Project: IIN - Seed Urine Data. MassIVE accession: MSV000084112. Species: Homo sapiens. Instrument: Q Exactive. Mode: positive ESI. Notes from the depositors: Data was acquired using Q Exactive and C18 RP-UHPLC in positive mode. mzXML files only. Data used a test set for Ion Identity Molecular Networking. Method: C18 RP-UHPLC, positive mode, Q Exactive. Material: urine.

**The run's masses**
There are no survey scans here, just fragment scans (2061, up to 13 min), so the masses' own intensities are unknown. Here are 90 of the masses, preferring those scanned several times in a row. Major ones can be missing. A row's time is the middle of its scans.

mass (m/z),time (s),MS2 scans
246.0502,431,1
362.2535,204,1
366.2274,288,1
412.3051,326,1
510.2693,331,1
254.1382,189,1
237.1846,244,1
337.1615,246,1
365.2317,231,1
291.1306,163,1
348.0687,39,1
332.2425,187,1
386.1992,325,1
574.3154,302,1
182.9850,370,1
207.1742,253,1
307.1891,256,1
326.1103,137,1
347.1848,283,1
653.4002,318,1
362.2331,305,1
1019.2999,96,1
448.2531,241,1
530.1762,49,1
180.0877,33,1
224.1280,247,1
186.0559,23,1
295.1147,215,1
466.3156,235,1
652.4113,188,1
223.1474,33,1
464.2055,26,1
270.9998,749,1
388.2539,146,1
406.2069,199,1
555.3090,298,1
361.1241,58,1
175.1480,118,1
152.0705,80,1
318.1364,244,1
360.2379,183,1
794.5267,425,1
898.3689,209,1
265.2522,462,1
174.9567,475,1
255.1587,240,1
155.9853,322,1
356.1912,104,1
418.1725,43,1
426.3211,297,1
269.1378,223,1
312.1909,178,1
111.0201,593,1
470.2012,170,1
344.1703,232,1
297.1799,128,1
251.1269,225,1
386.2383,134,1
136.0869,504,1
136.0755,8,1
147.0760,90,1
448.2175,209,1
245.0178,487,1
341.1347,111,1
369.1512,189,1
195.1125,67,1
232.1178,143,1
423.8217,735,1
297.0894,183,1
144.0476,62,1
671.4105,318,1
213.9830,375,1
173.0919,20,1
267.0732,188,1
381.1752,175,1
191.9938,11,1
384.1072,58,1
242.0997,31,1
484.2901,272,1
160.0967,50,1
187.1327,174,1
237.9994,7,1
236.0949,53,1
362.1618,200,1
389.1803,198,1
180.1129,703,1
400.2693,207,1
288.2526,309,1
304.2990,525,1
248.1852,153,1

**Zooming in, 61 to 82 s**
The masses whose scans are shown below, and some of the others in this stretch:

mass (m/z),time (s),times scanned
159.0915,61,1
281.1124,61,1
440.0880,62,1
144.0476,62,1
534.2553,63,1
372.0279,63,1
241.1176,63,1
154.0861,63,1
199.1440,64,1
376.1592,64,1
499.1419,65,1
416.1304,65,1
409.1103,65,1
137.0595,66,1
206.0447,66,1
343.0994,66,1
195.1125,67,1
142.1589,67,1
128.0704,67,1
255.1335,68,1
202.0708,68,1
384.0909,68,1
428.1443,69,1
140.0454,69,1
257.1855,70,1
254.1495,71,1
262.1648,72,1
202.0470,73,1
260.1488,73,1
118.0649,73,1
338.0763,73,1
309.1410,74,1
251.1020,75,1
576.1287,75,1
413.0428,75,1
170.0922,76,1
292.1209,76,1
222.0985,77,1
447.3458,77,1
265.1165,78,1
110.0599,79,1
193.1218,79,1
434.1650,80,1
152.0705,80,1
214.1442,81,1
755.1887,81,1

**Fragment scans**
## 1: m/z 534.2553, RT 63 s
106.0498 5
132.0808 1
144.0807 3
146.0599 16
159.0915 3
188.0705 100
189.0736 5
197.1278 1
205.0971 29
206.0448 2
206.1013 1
The ion is C25H36N5O8+.
Annotated peaks:
205.0971: C11H13N2O2+
188.0705: C11H10NO2+
146.0599: C9H8NO+
106.0498: C3H8NO3+

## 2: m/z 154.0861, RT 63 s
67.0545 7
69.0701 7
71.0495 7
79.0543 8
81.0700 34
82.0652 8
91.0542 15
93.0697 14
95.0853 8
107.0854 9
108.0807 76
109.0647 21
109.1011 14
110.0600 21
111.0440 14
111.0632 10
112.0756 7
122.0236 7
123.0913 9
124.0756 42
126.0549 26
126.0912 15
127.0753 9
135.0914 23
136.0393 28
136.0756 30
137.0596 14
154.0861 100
The ion is C8H12NO2+.
Annotated peaks:
154.0861: precursor
137.0596: C8H9O2+ (NH3 lost)
136.0756: C8H10NO+ (H2O lost)
127.0753: C7H11O2+ (HCN lost)
126.0912: C7H12NO+ (CO lost)
126.0549: C6H8NO2+ (C2H4 lost)
124.0756: C7H10NO+ (CH2O lost)
112.0756: C6H10NO+ (C2H2O lost)
111.0440: C6H7O2+ (C2H5N lost)
110.0600: C6H8NO+ (C2H4O lost)
109.0647: C7H9O+ (CH3NO lost)
108.0807: C7H10N+ (CH2O2 lost)
95.0853: C7H11+ (CHNO2 lost)
93.0697: C7H9+ (CH3NO2 lost)
91.0542: C7H7+ (CH5NO2 lost)
82.0652: C5H8N+ (C3H4O2 lost)
81.0700: C6H9+ (C2H3NO2 lost)
79.0543: C6H7+ (C2H5NO2 lost)
71.0495: C4H7O+ (C4H5NO lost)
69.0701: C5H9+ (C3H3NO2 lost)
67.0545: C5H7+ (C3H5NO2 lost)

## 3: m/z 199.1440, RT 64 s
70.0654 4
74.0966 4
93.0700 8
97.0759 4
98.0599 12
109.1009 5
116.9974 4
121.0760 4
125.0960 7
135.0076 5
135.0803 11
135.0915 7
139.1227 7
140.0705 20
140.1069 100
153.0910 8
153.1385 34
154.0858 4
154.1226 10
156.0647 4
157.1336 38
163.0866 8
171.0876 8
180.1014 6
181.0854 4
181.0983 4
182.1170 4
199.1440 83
The ion is C10H19N2O2+.
Annotated peaks:
199.1440: precursor
157.1336: C8H17N2O+ (C2H2O lost)
154.1226: C9H16NO+ (CH3NO lost)
153.1385: C9H17N2+ (CH2O2 lost)
153.0910: C9H13O2+ (CH6N2 lost)
140.1069: C8H14NO+ (C2H5NO lost)
140.0705: C7H10NO2+ (C3H9N lost)
139.1227: C8H15N2+ (C2H4O2 lost)
135.0915: C8H11N2+
135.0803: C9H11O+
125.0960: C8H13O+ (C2H6N2O lost)
109.1009: C8H13+ (C2H6N2O2 lost)
98.0599: C5H8NO+ (C5H11NO lost)
93.0700: C7H9+ (C3H10N2O2 lost)
74.0966: C4H12N+ (C6H7NO2 lost)

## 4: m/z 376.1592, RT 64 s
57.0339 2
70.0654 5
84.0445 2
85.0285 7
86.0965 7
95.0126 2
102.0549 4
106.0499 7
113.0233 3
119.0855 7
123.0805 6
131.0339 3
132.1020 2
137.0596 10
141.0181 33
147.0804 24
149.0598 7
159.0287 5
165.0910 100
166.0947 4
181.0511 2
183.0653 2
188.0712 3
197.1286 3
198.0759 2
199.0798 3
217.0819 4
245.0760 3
C16H26NO9+; most likely C16H22O9 as [M+NH4]+. No structure assigned.
Annotated peaks:
165.0910: C10H13O2+
159.0287: C6H7O5+
149.0598: C9H9O2+
147.0804: C10H11O+
141.0181: C6H5O4+
137.0596: C8H9O2+
123.0805: C8H11O+
119.0855: C9H11+
85.0285: C4H5O2+

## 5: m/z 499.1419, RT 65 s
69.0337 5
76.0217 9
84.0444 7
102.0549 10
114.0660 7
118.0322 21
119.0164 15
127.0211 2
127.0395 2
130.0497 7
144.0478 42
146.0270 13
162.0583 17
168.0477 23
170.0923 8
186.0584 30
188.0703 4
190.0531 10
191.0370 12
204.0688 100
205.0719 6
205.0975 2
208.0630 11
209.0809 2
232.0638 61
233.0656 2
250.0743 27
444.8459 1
The ion is C18H31N2O10S2+. Class: Carboxylic acids and derivatives.
Annotated peaks:
250.0743: C9H16NO5S+
232.0638: C9H14NO4S+
204.0688: C8H14NO3S+
191.0370: C7H11O4S+
190.0531: C7H12NO3S+
186.0584: C8H12NO2S+
168.0477: C8H10NOS+
162.0583: C6H12NO2S+
146.0270: C5H8NO2S+
144.0478: C6H10NOS+
130.0497: C5H8NO3+
119.0164: C4H7O2S+
118.0322: C4H8NOS+
102.0549: C4H8NO2+
84.0444: C4H6NO+
76.0217: C2H6NS+
69.0337: C4H5O+

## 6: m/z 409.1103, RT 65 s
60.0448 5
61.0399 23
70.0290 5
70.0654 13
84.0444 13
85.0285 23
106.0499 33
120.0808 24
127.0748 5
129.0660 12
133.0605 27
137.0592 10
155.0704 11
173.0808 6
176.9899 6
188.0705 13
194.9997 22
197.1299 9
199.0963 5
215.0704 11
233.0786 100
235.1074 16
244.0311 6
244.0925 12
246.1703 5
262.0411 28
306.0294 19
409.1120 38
Tentative formulas, best first: C15H17N6O8+ 0.12. Losses from the precursor: C6H8O6 to 233.0786. Fragments with one fitting formula: 155.0704 C8H11O3+, 129.0660 C5H9N2O2+, 120.0808 C8H10N+, 106.0499 C3H8NO3+, 85.0285 C4H5O2+, 84.0444 C4H6NO+, 70.0654 C4H8N+, 70.0290 C3H4NO+. Often a marker: 120.0808 (phenylalanine immonium); isomers are possible.

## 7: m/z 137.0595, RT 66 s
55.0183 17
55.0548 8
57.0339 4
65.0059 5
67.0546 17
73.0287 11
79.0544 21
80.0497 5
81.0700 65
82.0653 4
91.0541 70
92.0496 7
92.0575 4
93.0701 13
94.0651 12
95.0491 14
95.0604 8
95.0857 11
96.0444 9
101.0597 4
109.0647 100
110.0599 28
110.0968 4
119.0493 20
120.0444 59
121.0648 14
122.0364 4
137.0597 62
The ion is C8H9O2+.
Annotated peaks:
137.0597: precursor
119.0493: C8H7O+ (H2O lost)
109.0647: C7H9O+ (CO lost)
95.0491: C6H7O+ (C2H2O lost)
93.0701: C7H9+ (CO2 lost)
91.0541: C7H7+ (CH2O2 lost)
81.0700: C6H9+ (C2O2 lost)
79.0544: C6H7+ (C2H2O2 lost)
73.0287: C3H5O2+ (C5H4 lost)
67.0546: C5H7+ (C3H2O2 lost)
57.0339: C3H5O+ (C5H4O lost)
55.0548: C4H7+ (C4H2O2 lost)
55.0183: C3H3O+ (C5H6O lost)

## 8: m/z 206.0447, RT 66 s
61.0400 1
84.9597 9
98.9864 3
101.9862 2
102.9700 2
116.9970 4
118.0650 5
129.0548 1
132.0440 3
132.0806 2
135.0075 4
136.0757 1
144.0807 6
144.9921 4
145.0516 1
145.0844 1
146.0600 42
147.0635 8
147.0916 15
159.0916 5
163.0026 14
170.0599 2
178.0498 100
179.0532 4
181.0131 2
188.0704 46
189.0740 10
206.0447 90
C10H8NO4+; most likely C10H7NO4 as [M+H]+. No structure assigned.
Annotated peaks:
206.0447: precursor
178.0498: C9H8NO3+ (CO lost)
118.0650: C8H8N+ (C2O4 lost)
Possible structures for C10H7NO4 [M+H]+ (probability):
xanthurenic acid, O=C(O)c1cc(O)c2cccc(O)c2n1: 0.22
6-hydroxykynurenic acid, O=C(O)c1cc(=O)c2cc(O)ccc2[nH]1: 0.04
other: 0.74

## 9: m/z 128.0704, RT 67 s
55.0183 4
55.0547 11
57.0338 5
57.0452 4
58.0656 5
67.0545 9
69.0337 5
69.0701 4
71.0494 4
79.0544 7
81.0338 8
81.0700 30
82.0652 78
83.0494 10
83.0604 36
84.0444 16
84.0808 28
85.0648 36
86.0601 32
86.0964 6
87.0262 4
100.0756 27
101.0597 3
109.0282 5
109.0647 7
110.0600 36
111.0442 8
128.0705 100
The ion is C6H10NO2+.
Annotated peaks:
128.0705: precursor
111.0442: C6H7O2+ (NH3 lost)
110.0600: C6H8NO+ (H2O lost)
101.0597: C5H9O2+ (HCN lost)
100.0756: C5H10NO+ (CO lost)
86.0601: C4H8NO+ (C2H2O lost)
85.0648: C5H9O+ (HNCO lost)
84.0808: C5H10N+ (CO2 lost)
84.0444: C4H6NO+ (C2H4O lost)
83.0494: C5H7O+ (CH3NO lost)
82.0652: C5H8N+ (CH2O2 lost)
81.0338: C5H5O+ (CH5NO lost)
71.0494: C4H7O+ (C2H3NO lost)
69.0701: C5H9+ (CHNO2 lost)
69.0337: C4H5O+ (C2H5NO lost)
67.0545: C5H7+ (CH3NO2 lost)
58.0656: C3H8N+ (C3H2O2 lost)
57.0338: C3H5O+ (C3H5NO lost)
55.0547: C4H7+ (C2H3NO2 lost)
55.0183: C3H3O+ (C3H7NO lost)
Possible structures for C6H11NO3 [M+H-H2O]+ (probability):
Allysine, NC(CCCC=O)C(=O)O: 0.14
other: 0.86

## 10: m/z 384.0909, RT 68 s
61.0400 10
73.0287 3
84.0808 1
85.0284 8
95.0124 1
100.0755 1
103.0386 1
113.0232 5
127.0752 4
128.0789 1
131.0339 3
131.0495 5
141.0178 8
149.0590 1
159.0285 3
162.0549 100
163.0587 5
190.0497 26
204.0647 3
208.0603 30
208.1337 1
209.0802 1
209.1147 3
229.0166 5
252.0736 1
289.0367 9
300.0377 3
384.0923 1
C16H18NO10+; most likely C16H17NO10 as [M+H]+. No structure assigned. Class: Organooxygen compounds.
Annotated peaks:
384.0923: precursor
208.0603: C10H10NO4+ (C6H8O6 lost)
190.0497: C10H8NO3+ (C6H10O7 lost)
162.0549: C9H8NO2+
141.0178: C6H5O4+
131.0495: C9H7O+
127.0752: C7H11O2+
113.0232: C5H5O3+
85.0284: C4H5O2+

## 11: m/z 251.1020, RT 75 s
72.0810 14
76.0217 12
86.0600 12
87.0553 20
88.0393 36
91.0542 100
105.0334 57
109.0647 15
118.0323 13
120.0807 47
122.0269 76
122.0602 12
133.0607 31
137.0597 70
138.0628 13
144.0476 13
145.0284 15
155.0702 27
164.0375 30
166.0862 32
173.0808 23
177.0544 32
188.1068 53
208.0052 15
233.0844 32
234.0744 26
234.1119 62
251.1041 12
C12H15N2O4+; most likely C12H14N2O4 as [M+H]+. No structure assigned. Class: Carboxylic acids and derivatives.
Annotated peaks:
251.1041: precursor
177.0544: C10H9O3+ (C2H6N2O lost)
173.0808: C8H13O4+ (C4H2N2 lost)
166.0862: C9H12NO2+ (C3H3NO2 lost)
155.0702: C8H11O3+ (C4H4N2O lost)
145.0284: C9H5O2+ (C3H10N2O2 lost)
137.0597: C8H9O2+ (C4H6N2O2 lost)
133.0607: C4H9N2O3+ (C8H6O lost)
122.0602: C7H8NO+ (C5H7NO3 lost)
120.0807: C8H10N+ (C4H5NO4 lost)
109.0647: C7H9O+ (C5H6N2O3 lost)
105.0334: C7H5O+ (C5H10N2O3 lost)
91.0542: C7H7+ (C5H8N2O4 lost)
88.0393: C3H6NO2+ (C9H9NO2 lost)
87.0553: C3H7N2O+ (C9H8O3 lost)
86.0600: C4H8NO+ (C8H7NO3 lost)
72.0810: C4H10N+ (C8H5NO4 lost)
Possible structures for C12H14N2O4 [M+H]+ (probability):
4-amino-4-oxo-2-[(2-phenylacetyl)amino]butanoic acid, NC(=O)CC(NC(=O)Cc1ccccc1)C(=O)O: 0.47
2-amino-4-oxo-4-[(2-phenylacetyl)amino]butanoic acid, NC(CC(=O)NC(=O)Cc1ccccc1)C(=O)O: 0.04
other: 0.49

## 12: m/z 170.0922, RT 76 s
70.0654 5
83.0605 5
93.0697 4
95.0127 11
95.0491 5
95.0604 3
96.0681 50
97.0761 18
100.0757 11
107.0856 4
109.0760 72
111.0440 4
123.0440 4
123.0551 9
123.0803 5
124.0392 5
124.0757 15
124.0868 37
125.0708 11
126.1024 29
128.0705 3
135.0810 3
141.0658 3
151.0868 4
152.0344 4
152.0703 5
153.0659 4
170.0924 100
C7H12N3O2+; most likely C7H11N3O2 as [M+H]+. No structure assigned.
Annotated peaks:
170.0924: precursor
153.0659: C7H9N2O2+ (NH3 lost)
141.0658: C6H9N2O2+ (CH3N lost)
128.0705: C6H10NO2+ (CH2N2 lost)
126.1024: C6H12N3+ (CO2 lost)
125.0708: C6H9N2O+ (CH3NO lost)
124.0868: C6H10N3+ (CH2O2 lost)
124.0392: C6H6NO2+ (CH6N2 lost)
123.0551: C6H7N2O+ (CH5NO lost)
111.0440: C6H7O2+ (CH5N3 lost)
109.0760: C6H9N2+ (CH3NO2 lost)
100.0757: C5H10NO+ (C2H2N2O lost)
97.0761: C5H9N2+ (C2H3NO2 lost)
95.0604: C5H7N2+ (C2H5NO2 lost)
95.0491: C6H7O+ (CH5N3O lost)
95.0127: C5H3O2+ (C2H9N3 lost)
83.0605: C4H7N2+ (C3H5NO2 lost)
70.0654: C4H8N+ (C3H4N2O2 lost)
Possible structures for C7H11N3O2 [M+H]+ (probability):
3-methylhistidine, Cn1cncc1CC(N)C(=O)O: 0.44
1-Methyl-L-histidine, Cn1cnc(CC(N)C(=O)O)c1: 0.11
other: 0.45

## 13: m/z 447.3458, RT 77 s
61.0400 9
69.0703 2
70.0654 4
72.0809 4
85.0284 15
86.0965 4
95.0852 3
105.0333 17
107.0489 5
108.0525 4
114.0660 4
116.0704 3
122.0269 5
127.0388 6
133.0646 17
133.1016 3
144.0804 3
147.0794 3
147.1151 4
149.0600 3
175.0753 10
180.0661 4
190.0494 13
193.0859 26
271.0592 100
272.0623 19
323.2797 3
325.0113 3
Best ion formula, uncertain: C28H47O4+. Much of the strong signal is not assigned to this ion.

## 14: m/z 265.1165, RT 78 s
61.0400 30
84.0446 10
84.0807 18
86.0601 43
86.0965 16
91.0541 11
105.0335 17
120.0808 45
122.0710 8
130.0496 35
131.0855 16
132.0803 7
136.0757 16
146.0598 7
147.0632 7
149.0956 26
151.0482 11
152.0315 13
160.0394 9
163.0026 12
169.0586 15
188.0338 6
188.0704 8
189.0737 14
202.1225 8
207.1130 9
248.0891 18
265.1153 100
Tentative formulas, best first: C11H18N2NaO4+ 0.09. Losses from the precursor: NH3 to 248.0891. Fragments with one fitting formula: 136.0757 C8H10NO+, 132.0803 C9H10N+, 131.0855 C10H11+, 130.0496 C5H8NO3+, 122.0710 C6H8N3+, 120.0808 C8H10N+, 91.0541 C7H7+, 86.0965 C5H12N+, 86.0601 C4H8NO+, 84.0807 C5H10N+, 84.0446 C4H6NO+. Often a marker: 136.0757 (tyrosine immonium), 120.0808 (phenylalanine immonium), 91.0541 (benzyl or tropylium); isomers are possible.

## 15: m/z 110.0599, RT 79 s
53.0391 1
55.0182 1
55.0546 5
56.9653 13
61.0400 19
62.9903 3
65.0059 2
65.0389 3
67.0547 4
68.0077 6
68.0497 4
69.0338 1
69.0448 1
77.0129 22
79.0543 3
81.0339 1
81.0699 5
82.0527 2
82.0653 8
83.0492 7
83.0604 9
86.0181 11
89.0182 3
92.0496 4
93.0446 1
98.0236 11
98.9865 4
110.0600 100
Best ion formula, uncertain: C6H8NO+.

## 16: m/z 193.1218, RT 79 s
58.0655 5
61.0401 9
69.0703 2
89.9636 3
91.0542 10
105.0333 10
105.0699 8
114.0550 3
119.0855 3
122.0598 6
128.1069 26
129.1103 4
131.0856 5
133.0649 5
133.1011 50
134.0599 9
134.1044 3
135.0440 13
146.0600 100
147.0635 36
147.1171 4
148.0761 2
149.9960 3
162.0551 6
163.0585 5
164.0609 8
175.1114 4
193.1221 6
C12H17O2+; most likely C12H16O2 as [M+H]+. No structure assigned. Much of the strong signal is not assigned to this ion.

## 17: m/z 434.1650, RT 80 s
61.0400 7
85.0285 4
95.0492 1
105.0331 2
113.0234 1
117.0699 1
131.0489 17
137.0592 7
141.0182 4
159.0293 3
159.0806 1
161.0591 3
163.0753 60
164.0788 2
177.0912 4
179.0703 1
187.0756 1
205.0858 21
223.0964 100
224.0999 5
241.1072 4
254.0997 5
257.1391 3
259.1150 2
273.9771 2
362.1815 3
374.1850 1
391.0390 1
C18H28NO11+; most likely C18H24O11 as [M+NH4]+. No structure assigned.
Annotated peaks:
241.1072: C12H17O5+ (C6H11NO6 lost)
223.0964: C12H15O4+
205.0858: C12H13O3+
177.0912: C11H13O2+
163.0753: C10H11O2+
141.0182: C6H5O4+
137.0592: C8H9O2+
131.0489: C9H7O+
85.0285: C4H5O2+

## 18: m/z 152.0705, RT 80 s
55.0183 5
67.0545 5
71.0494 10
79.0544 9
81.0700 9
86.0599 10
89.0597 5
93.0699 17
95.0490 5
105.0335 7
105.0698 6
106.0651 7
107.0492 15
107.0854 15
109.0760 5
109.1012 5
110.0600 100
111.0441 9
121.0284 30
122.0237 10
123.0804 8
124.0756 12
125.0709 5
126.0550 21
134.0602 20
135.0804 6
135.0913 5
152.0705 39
The ion is C8H10NO2+.
Annotated peaks:
152.0705: precursor
134.0602: C8H8NO+ (H2O lost)
126.0550: C6H8NO2+ (C2H2 lost)
124.0756: C7H10NO+ (CO lost)
122.0237: C6H4NO2+ (C2H6 lost)
121.0284: C7H5O2+ (CH5N lost)
111.0441: C6H7O2+ (C2H3N lost)
110.0600: C6H8NO+ (C2H2O lost)
107.0492: C7H7O+ (CH3NO lost)
106.0651: C7H8N+ (CH2O2 lost)
105.0335: C7H5O+ (CH5NO lost)
95.0490: C6H7O+ (C2H3NO lost)
93.0699: C7H9+ (CHNO2 lost)
86.0599: C4H8NO+ (C4H2O lost)
81.0700: C6H9+ (C2HNO2 lost)
79.0544: C6H7+ (C2H3NO2 lost)
71.0494: C4H7O+ (C4H3NO lost)
67.0545: C5H7+ (C3H3NO2 lost)
55.0183: C3H3O+ (C5H7NO lost)

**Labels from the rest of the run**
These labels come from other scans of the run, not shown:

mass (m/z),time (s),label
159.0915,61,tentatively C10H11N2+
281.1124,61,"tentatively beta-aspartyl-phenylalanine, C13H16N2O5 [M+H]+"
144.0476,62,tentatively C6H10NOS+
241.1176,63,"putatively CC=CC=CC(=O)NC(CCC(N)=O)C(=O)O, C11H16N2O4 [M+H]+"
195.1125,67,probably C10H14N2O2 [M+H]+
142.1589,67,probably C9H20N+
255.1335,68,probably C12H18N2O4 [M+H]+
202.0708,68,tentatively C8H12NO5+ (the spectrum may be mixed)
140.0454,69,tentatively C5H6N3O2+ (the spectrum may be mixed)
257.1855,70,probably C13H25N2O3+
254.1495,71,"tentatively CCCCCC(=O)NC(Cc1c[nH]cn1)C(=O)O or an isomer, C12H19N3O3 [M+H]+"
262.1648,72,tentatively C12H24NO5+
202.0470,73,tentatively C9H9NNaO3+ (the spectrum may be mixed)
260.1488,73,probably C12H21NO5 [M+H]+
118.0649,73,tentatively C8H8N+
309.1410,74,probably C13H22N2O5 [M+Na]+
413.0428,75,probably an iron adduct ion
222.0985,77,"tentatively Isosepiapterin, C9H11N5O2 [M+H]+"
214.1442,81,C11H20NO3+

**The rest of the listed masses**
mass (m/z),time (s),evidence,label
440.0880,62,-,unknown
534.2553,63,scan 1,C25H36N5O8+
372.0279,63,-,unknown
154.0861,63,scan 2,C8H12NO2+
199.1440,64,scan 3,C10H19N2O2+
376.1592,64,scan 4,probably C16H22O9 [M+NH4]+
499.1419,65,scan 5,C18H31N2O10S2+
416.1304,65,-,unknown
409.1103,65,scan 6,unknown
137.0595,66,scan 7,C8H9O2+
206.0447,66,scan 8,probably C10H7NO4 [M+H]+
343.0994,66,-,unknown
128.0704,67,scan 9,C6H10NO2+
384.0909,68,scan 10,probably C16H17NO10 [M+H]+
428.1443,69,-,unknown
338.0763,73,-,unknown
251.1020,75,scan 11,probably C12H14N2O4 [M+H]+
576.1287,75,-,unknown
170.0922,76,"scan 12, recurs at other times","probably C7H11N3O2 [M+H]+ (perhaps background, or a peak's tail)"
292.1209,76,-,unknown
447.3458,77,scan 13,tentatively C28H47O4+ (the spectrum may be mixed)
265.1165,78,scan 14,unknown
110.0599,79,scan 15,tentatively C6H8NO+
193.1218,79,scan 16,probably C12H16O2 [M+H]+ (the spectrum may be mixed)
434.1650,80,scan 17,probably C18H24O11 [M+NH4]+
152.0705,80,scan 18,C8H10NO2+
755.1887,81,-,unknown